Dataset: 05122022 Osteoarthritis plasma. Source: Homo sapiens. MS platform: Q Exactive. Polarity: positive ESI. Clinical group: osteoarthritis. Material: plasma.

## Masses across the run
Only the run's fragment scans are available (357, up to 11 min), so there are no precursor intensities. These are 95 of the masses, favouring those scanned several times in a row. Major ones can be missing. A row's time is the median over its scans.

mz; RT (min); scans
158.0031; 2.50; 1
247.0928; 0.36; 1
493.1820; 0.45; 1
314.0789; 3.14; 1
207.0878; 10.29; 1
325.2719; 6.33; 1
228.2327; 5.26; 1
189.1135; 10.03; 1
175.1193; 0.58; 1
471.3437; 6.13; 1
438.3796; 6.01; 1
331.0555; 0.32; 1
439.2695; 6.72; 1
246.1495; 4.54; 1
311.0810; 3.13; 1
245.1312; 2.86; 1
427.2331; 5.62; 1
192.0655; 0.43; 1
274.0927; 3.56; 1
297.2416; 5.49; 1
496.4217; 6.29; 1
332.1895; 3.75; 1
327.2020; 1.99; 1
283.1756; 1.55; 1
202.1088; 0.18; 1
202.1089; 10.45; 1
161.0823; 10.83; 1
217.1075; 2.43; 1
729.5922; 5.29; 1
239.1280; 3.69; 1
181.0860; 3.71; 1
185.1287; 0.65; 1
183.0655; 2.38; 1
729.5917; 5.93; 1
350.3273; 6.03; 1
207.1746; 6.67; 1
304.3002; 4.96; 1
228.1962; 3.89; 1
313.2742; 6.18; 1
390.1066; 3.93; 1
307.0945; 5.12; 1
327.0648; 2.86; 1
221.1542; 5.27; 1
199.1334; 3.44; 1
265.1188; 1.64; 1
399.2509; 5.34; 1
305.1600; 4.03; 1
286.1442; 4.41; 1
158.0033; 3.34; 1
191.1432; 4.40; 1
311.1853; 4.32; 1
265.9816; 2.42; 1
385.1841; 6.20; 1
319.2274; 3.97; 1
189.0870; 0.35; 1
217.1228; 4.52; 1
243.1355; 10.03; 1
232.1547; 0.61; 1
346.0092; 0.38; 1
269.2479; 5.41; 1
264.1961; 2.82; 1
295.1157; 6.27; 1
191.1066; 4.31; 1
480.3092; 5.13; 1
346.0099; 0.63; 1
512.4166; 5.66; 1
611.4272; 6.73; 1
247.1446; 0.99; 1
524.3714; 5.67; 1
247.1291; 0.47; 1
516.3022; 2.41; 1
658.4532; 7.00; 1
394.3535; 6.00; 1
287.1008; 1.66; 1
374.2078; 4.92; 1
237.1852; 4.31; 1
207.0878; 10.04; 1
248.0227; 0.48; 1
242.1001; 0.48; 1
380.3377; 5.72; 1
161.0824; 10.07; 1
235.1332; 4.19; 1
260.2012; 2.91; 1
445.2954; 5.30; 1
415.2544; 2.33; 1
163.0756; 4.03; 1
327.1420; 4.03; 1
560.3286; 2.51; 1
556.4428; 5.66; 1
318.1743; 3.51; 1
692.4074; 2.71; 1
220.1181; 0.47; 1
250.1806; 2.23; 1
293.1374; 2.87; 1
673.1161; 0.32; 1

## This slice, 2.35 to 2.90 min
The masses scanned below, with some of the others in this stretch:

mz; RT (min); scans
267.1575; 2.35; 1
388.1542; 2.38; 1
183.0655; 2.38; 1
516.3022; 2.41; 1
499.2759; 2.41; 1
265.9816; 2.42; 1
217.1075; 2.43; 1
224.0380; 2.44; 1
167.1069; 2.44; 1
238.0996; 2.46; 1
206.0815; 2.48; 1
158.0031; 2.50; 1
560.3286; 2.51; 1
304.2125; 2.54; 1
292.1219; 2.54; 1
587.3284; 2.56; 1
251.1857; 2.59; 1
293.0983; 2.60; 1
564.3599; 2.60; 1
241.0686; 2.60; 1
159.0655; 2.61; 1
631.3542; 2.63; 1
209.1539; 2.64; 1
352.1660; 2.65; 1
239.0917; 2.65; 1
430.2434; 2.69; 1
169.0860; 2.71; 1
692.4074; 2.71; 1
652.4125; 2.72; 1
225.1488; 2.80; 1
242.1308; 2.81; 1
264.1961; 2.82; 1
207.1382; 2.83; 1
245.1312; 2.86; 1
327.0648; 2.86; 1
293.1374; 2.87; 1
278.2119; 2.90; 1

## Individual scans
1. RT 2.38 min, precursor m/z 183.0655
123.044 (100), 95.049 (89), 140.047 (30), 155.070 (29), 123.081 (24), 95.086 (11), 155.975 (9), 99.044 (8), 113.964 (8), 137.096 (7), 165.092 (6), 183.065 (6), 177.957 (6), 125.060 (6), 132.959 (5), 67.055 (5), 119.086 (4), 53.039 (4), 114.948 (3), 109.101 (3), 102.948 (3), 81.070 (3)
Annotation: Level 3: C9H10O4 | [M+H]+ | Syringaldehyde or isomer | COc1cc(C=O)cc(OC)c1O.
Peaks:
183.065 = C9H11O4+ precursor
155.070 = C8H11O3+ (loss of CO)
140.047 = C7H8O3+•
123.044 = C7H7O2+ (loss of C2H4O2)
95.049 = C6H7O+ (loss of C3H4O3)
67.055 = C5H7+
53.039 = C4H5+

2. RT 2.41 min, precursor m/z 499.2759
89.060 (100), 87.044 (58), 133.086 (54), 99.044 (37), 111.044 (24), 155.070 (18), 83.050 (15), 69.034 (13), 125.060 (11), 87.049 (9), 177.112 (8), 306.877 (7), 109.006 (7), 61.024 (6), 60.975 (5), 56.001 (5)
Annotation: Ion C22H43O12+, likely [M+H]+ of C22H42O12; structure open.
Structure candidates for C22H42O12 [M+H]+, most likely first:
0.43 OCCOCCOCCOCCOC1COC2C(OCCOCCOCCOCCO)COC12
0.11 O=C(CCCCC(=O)OCCOCCOCCOCCO)OCCOCCOCCOCCO
0.46 none of these
Peaks:
177.112 = C8H17O4+
155.070 = C8H11O3+
133.086 = C6H13O3+
125.060 = C7H9O2+
111.044 = C6H7O2+
99.044 = C5H7O2+
89.060 = C4H9O2+
87.044 = C4H7O2+
83.050 = C5H7O+
69.034 = C4H5O+

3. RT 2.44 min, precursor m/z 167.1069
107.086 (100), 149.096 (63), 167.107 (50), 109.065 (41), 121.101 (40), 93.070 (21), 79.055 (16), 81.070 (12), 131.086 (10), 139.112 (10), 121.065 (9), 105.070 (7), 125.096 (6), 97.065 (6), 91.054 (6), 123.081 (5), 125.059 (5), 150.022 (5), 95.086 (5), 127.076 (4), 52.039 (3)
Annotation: The ion is C10H15O2+.
Peaks:
167.107 = C10H15O2+ precursor
149.096 = C10H13O+ (loss of H2O)
139.112 = C9H15O+ (loss of CO)
131.086 = C10H11+ (loss of 2 H2O)
127.076 = C7H11O2+ (loss of C3H4)
125.096 = C8H13O+ (loss of C2H2O)
125.059 = C7H9O2+ (loss of C3H6)
123.081 = C8H11O+ (loss of C2H4O)
121.101 = C9H13+ (loss of CH2O2)
121.065 = C8H9O+ (loss of C2H6O)
109.065 = C7H9O+ (loss of C3H6O)
107.086 = C8H11+ (loss of C2H4O2)
105.070 = C8H9+ (loss of C2H6O2)
97.065 = C6H9O+ (loss of C4H6O)
95.086 = C7H11+ (loss of C3H4O2)
93.070 = C7H9+ (loss of C3H6O2)
91.054 = C7H7+ (loss of C3H8O2)
81.070 = C6H9+ (loss of C4H6O2)
79.055 = C6H7+ (loss of C4H8O2)

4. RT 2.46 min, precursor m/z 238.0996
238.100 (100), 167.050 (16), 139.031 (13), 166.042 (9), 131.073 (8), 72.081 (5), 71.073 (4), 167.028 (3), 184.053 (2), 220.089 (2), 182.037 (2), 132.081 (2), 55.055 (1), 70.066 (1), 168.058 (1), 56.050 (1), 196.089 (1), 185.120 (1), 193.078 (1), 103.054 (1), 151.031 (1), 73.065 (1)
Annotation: [M+H-H2O]+ of Radafaxine (C13H18ClNO2); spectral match. CC1NC(C)(C)COC1(O)c1cccc(Cl)c1. Class: Organoheterocyclic compounds > Oxazinanes.
Peaks:
238.100 = C13H17ClNO+ precursor
220.089 = C13H15ClN+ (loss of H2O)
193.078 = C12H14Cl+ (loss of CH3NO)
184.053 = C9H11ClNO+ (loss of C4H6)
182.037 = C9H9ClNO+ (loss of C4H8)
168.058 = C9H11ClN+ (loss of C4H6O)
167.050 = C9H10ClN+•
166.042 = C9H9ClN+ (loss of C4H8O)
139.031 = C8H8Cl+ (loss of C5H9NO)
132.081 = C9H10N+
131.073 = C9H9N+•
103.054 = C8H7+
72.081 = C4H10N+
70.066 = C4H8N+
56.050 = C3H6N+
55.055 = C4H7+

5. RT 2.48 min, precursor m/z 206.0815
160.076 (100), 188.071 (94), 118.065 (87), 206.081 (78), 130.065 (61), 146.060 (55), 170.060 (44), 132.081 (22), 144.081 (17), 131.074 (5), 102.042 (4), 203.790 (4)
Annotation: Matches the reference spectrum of Indolelactic acid. Formula C11H11NO3, ion [M+H]+, structure O=C(O)C(O)Cc1c[nH]c2ccccc12. Class: Indoles and derivatives.
Peaks:
206.081 = C11H12NO3+ precursor
188.071 = C11H10NO2+ (loss of H2O)
170.060 = C11H8NO+ (loss of 2 H2O)
160.076 = C10H10NO+ (loss of CH2O2)
146.060 = C9H8NO+ (loss of C2H4O2)
144.081 = C10H10N+ (loss of CH2O3)
132.081 = C9H10N+ (piece *Cc1c[nH]c2ccccc12)
130.065 = C9H8N+ indolylmethyl (quinolinium)
118.065 = C8H8N+ (piece *c1c[nH]c2ccccc12)

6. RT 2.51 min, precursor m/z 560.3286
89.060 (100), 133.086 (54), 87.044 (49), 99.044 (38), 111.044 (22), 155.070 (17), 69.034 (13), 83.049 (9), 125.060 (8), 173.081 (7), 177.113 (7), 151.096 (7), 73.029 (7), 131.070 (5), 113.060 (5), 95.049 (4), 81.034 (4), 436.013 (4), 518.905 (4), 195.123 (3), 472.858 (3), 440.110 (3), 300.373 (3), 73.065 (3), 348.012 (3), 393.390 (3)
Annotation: Ion C24H50NO13+, likely [M+NH4]+ of C24H46O13; structure open.
Peaks:
177.113 = C8H17O4+
173.081 = C8H13O4+
155.070 = C8H11O3+
151.096 = C6H15O4+
133.086 = C6H13O3+
131.070 = C6H11O3+
125.060 = C7H9O2+
113.060 = C6H9O2+
111.044 = C6H7O2+
99.044 = C5H7O2+
95.049 = C6H7O+
89.060 = C4H9O2+
87.044 = C4H7O2+
83.049 = C5H7O+
73.029 = C3H5O2+
69.034 = C4H5O+

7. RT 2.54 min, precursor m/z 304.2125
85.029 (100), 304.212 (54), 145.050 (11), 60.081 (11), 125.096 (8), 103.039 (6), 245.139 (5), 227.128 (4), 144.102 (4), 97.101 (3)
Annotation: acylcarnitine; CAR 8:0;O; C15H29NO5; [M+H]+. Only the carbons, unsaturation and extra oxygens of the chain are known.
Peaks:
304.212 = C15H30NO5+ precursor
245.139 = C12H21O5+ (loss of C3H9N)
145.050 = C6H9O4+
125.096 = C8H13O+
103.039 = C4H7O3+
85.029 = C4H5O2+
60.081 = C3H10N+

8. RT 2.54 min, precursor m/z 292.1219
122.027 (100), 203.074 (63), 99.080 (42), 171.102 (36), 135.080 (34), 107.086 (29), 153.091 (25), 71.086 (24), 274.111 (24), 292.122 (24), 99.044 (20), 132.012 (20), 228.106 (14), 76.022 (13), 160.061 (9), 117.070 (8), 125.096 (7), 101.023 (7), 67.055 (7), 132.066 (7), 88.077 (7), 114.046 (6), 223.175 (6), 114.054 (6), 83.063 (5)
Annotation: Ion C12H22NO5S+, likely [M+H]+ of C12H21NO5S; structure open.
Peaks:
292.122 = C12H22NO5S+ precursor
274.111 = C12H20NO4S+ (loss of H2O)
228.106 = C11H18NO2S+ (loss of CH2O2 + H2O)
203.074 = C9H15O3S+ (loss of C3H7NO2)
171.102 = C9H15O3+
160.061 = C6H10NO4+
153.091 = C9H13O2+
135.080 = C9H11O+
132.066 = C5H10NO3+
132.012 = C4H6NO2S+
125.096 = C8H13O+
122.027 = C3H8NO2S+
117.070 = C9H9+
114.054 = C5H8NO2+
107.086 = C8H11+
101.023 = C4H5O3+
99.080 = C6H11O+
99.044 = C5H7O2+
88.077 = C4H10NO+
76.022 = C2H6NS+
71.086 = C5H11+
67.055 = C5H7+

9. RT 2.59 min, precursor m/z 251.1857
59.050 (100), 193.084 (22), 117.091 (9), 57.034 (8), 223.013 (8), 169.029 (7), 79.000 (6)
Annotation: [M+H]+ of C12H26O5; best candidate, uncertain: Tetrapropylene glycol, CC(O)COC(C)COC(C)COC(C)CO. Likely class: Organooxygen compounds.
Structure candidates for C12H26O5 [M+H]+, most likely first:
0.50 Tetrapropylene glycol, CC(O)COC(C)COC(C)COC(C)CO
0.06 CC(O)COC(C)COCC(C)OCC(C)O
0.05 1-[2-[2-(2-hydroxypropoxy)propoxy]propoxy]propan-2-ol, CC(O)COCC(C)OCC(C)OCC(C)O
0.05 CC(O)COCC(C)OC(C)COCC(C)O
0.05 3-[3-[3-(3-hydroxypropoxy)propoxy]propoxy]propan-1-ol, OCCCOCCCOCCCOCCCO
0.29 none of these
Peaks:
117.091 = C6H13O2+
59.050 = C3H7O+
57.034 = C3H5O+

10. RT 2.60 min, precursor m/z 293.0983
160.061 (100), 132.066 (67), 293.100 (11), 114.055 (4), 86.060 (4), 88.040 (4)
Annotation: C10H16N2O8, seen as [M+H]+. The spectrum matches EDTA, O=C(O)CN(CCN(CC(=O)O)CC(=O)O)CC(=O)O (MSI level 2).
Peaks:
293.100 = C10H17N2O8+ precursor
160.061 = C6H10NO4+ (piece *CCN(CC(=O)O)CC(=O)O)
132.066 = C5H10NO3+
114.055 = C5H8NO2+
88.040 = C3H6NO2+
86.060 = C4H8NO+

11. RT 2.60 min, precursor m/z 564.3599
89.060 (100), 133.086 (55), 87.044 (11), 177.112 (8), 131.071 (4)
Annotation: Formula C24H50O13, ion [M+NH4]+. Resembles dodecaethylene glycol (OCCOCCOCCOCCOCCOCCOCCOCCOCCOCCOCCOCCO) but not peak for peak; possibly an isomer.
Peaks:
177.112 = C8H17O4+
133.086 = C6H13O3+
131.071 = C6H11O3+
89.060 = C4H9O2+
87.044 = C4H7O2+

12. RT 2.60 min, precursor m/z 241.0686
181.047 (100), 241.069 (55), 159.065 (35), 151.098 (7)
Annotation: Ion C9H14NaO6+, likely [M+Na]+ of C9H14O6; structure open.
Structure candidates for C9H14O6 [M+Na]+, most likely first:
0.44 triacetin, CC(=O)OCC(COC(C)=O)OC(C)=O
0.06 dimethyl 3-acetyloxypentanedioate, COC(=O)CC(CC(=O)OC)OC(C)=O
0.50 none of these
Peaks:
241.069 = C9H14NaO6+ precursor
181.047 = C7H10NaO4+ (loss of C2H4O2)
159.065 = C7H11O4+ (loss of C2H3NaO2)

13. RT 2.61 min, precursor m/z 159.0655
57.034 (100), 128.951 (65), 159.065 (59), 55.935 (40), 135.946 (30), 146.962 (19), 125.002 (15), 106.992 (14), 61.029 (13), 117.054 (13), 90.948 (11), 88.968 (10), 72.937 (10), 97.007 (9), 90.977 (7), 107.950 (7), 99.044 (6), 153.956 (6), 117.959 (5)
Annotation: Ion formula probably C7H11O4+. Some main peaks are unassigned, so the spectrum may be mixed.

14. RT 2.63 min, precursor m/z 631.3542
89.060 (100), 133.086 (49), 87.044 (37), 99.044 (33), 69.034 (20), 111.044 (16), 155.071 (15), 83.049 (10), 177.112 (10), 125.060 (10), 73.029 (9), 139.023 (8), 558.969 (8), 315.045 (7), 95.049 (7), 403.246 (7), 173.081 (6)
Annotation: Ion C28H55O15+, likely [M+H]+ of C28H54O15; structure open.
Structure candidates for C28H54O15 [M+H]+, most likely first:
0.17 OCCOCCOCCOCCOCCOCCOC1COC2C(OCCOCCOCCOCCOCCO)COC12 (in silico)
0.83 none of these
Peaks:
177.112 = C8H17O4+
173.081 = C8H13O4+
155.071 = C8H11O3+
139.023 = C3H7O6+
133.086 = C6H13O3+
125.060 = C7H9O2+
111.044 = C6H7O2+
99.044 = C5H7O2+
95.049 = C6H7O+
89.060 = C4H9O2+
87.044 = C4H7O2+
83.049 = C5H7O+
73.029 = C3H5O2+
69.034 = C4H5O+

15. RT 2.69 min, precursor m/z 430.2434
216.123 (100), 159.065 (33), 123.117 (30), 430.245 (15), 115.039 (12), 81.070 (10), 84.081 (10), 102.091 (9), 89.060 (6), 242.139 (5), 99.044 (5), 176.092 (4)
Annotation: Likely COC(=O)CCC(=O)OCCN1C(C)(C)CC(OC(=O)CCC(=O)OC)CC1(C)C (C21H35NO8, [M+H]+). Likely class: Carboxylic acids and derivatives.
Structure candidates for C21H35NO8 [M+H]+, most likely first:
0.77 COC(=O)CCC(=O)OCCN1C(C)(C)CC(OC(=O)CCC(=O)OC)CC1(C)C
0.23 none of these
Peaks:
430.245 = C21H36NO8+ precursor
242.139 = C12H20NO4+
216.123 = C10H18NO4+
176.092 = C7H14NO4+
159.065 = C7H11O4+ (piece *CCOC(=O)CCC(=O)OC)
123.117 = C9H15+
115.039 = C5H7O3+ (piece *C(=O)CCC(=O)OC)
102.091 = C5H12NO+
99.044 = C5H7O2+
89.060 = C4H9O2+ (piece *CCC(=O)OC)
84.081 = C5H10N+ tetrahydropyridinium (piperidine type)
81.070 = C6H9+

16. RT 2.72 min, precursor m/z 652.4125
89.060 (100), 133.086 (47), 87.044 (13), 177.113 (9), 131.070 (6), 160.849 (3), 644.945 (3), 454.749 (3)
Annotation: Likely HO-PEG14-OH, OCCOCCOCCOCCOCCOCCOCCOCCOCCOCCOCCOCCOCCOCCO (C28H58O15, [M+NH4]+).
Structure candidates for C28H58O15 [M+NH4]+, most likely first:
0.85 HO-PEG14-OH, OCCOCCOCCOCCOCCOCCOCCOCCOCCOCCOCCOCCOCCOCCO
0.15 none of these
Peaks:
177.113 = C8H17O4+ (piece *CCOCCOCCOCCO)
133.086 = C6H13O3+ (piece *CCOCCOCCO)
131.070 = C6H11O3+
89.060 = C4H9O2+ (piece *CCOCCO)
87.044 = C4H7O2+

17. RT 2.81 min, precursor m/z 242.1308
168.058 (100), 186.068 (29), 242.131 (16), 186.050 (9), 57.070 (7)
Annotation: [M+H]+ of C13H20ClNO; best candidate, uncertain: threo-Dihydrobupropion, CC(NC(C)(C)C)C(O)c1cccc(Cl)c1.
Structure candidates for C13H20ClNO [M+H]+, most likely first:
0.69 threo-Dihydrobupropion, CC(NC(C)(C)C)C(O)c1cccc(Cl)c1
0.31 none of these
Peaks:
242.131 = C13H21ClNO+ precursor
186.068 = C9H13ClNO+ (loss of C4H8)
168.058 = C9H11ClN+ (loss of C4H10O)
57.070 = C4H9+

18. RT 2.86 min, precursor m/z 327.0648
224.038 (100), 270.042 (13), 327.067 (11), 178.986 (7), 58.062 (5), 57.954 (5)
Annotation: Ion C13H15N2O6S+, likely [M+H]+ of C13H14N2O6S; structure open. This scan alone may not settle the call.
Peaks:
327.067 = C13H15N2O6S+ precursor
224.038 = C10H10NO3S+

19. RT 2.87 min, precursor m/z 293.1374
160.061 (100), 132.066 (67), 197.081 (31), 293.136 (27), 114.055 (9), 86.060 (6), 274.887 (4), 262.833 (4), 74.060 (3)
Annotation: Fragments with one fitting formula: 132.066 C5H10NO3+, 114.055 C5H8NO2+, 86.060 C4H8NO+.

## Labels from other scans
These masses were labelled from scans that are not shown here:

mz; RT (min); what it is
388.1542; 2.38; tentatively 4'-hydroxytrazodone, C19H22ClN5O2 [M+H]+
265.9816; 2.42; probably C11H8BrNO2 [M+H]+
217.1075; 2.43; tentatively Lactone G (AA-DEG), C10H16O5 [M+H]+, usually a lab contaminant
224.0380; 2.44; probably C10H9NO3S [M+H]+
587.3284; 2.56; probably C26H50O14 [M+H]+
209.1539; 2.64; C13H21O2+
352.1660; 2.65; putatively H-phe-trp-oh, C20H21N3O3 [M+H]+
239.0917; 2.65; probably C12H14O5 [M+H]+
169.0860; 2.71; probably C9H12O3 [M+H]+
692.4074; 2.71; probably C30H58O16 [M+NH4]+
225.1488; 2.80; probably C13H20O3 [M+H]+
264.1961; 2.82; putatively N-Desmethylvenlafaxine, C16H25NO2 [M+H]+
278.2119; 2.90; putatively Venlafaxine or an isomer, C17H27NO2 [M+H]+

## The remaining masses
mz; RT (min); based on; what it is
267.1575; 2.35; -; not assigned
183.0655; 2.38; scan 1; tentatively Syringaldehyde or an isomer, C9H10O4 [M+H]+
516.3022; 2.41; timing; probably [M+NH4]+ of the molecule that gives 499.2759 (C22H42O12)
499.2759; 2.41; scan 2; probably C22H42O12 [M+H]+
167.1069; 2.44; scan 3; C10H15O2+
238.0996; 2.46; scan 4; putatively Radafaxine, C13H18ClNO2 [M+H-H2O]+
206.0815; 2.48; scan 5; putatively Indolelactic acid, C11H11NO3 [M+H]+
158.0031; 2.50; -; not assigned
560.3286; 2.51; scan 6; probably C24H46O13 [M+NH4]+
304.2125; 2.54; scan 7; CAR 8:0;O, C15H29NO5 [M+H]+
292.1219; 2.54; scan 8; probably C12H21NO5S [M+H]+
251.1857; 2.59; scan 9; tentatively Tetrapropylene glycol, C12H26O5 [M+H]+, usually a lab contaminant
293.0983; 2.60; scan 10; putatively EDTA, C10H16N2O8 [M+H]+, usually a lab contaminant
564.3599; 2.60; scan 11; tentatively dodecaethylene glycol or an isomer, C24H50O13 [M+NH4]+, usually a lab contaminant
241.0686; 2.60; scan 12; probably C9H14O6 [M+Na]+
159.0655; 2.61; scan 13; tentatively C7H11O4+ (the spectrum may be mixed)
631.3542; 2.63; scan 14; probably C28H54O15 [M+H]+
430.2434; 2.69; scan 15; likely COC(=O)CCC(=O)OCCN1C(C)(C)CC(OC(=O)CCC(=O)OC)CC1(C)C, C21H35NO8 [M+H]+, usually a lab contaminant
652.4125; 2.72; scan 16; likely HO-PEG14-OH, C28H58O15 [M+NH4]+, usually a lab contaminant
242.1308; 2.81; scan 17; tentatively threo-Dihydrobupropion, C13H20ClNO [M+H]+
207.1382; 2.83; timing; probably [M+H-H2O]+ of the molecule that gives 225.1488 (C13H20O3)
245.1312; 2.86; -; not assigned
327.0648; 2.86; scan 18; probably C13H14N2O6S [M+H]+
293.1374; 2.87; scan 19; not assigned

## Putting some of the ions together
- At 2.41 min, 2 masses probably come from one molecule, C22H42O12: 499.2759 [M+H]+ and 516.3022 [M+NH4]+.
- At 2.80 min, 2 masses probably come from one molecule, C13H20O3: 225.1488 [M+H]+ and 207.1382 [M+H-H2O]+.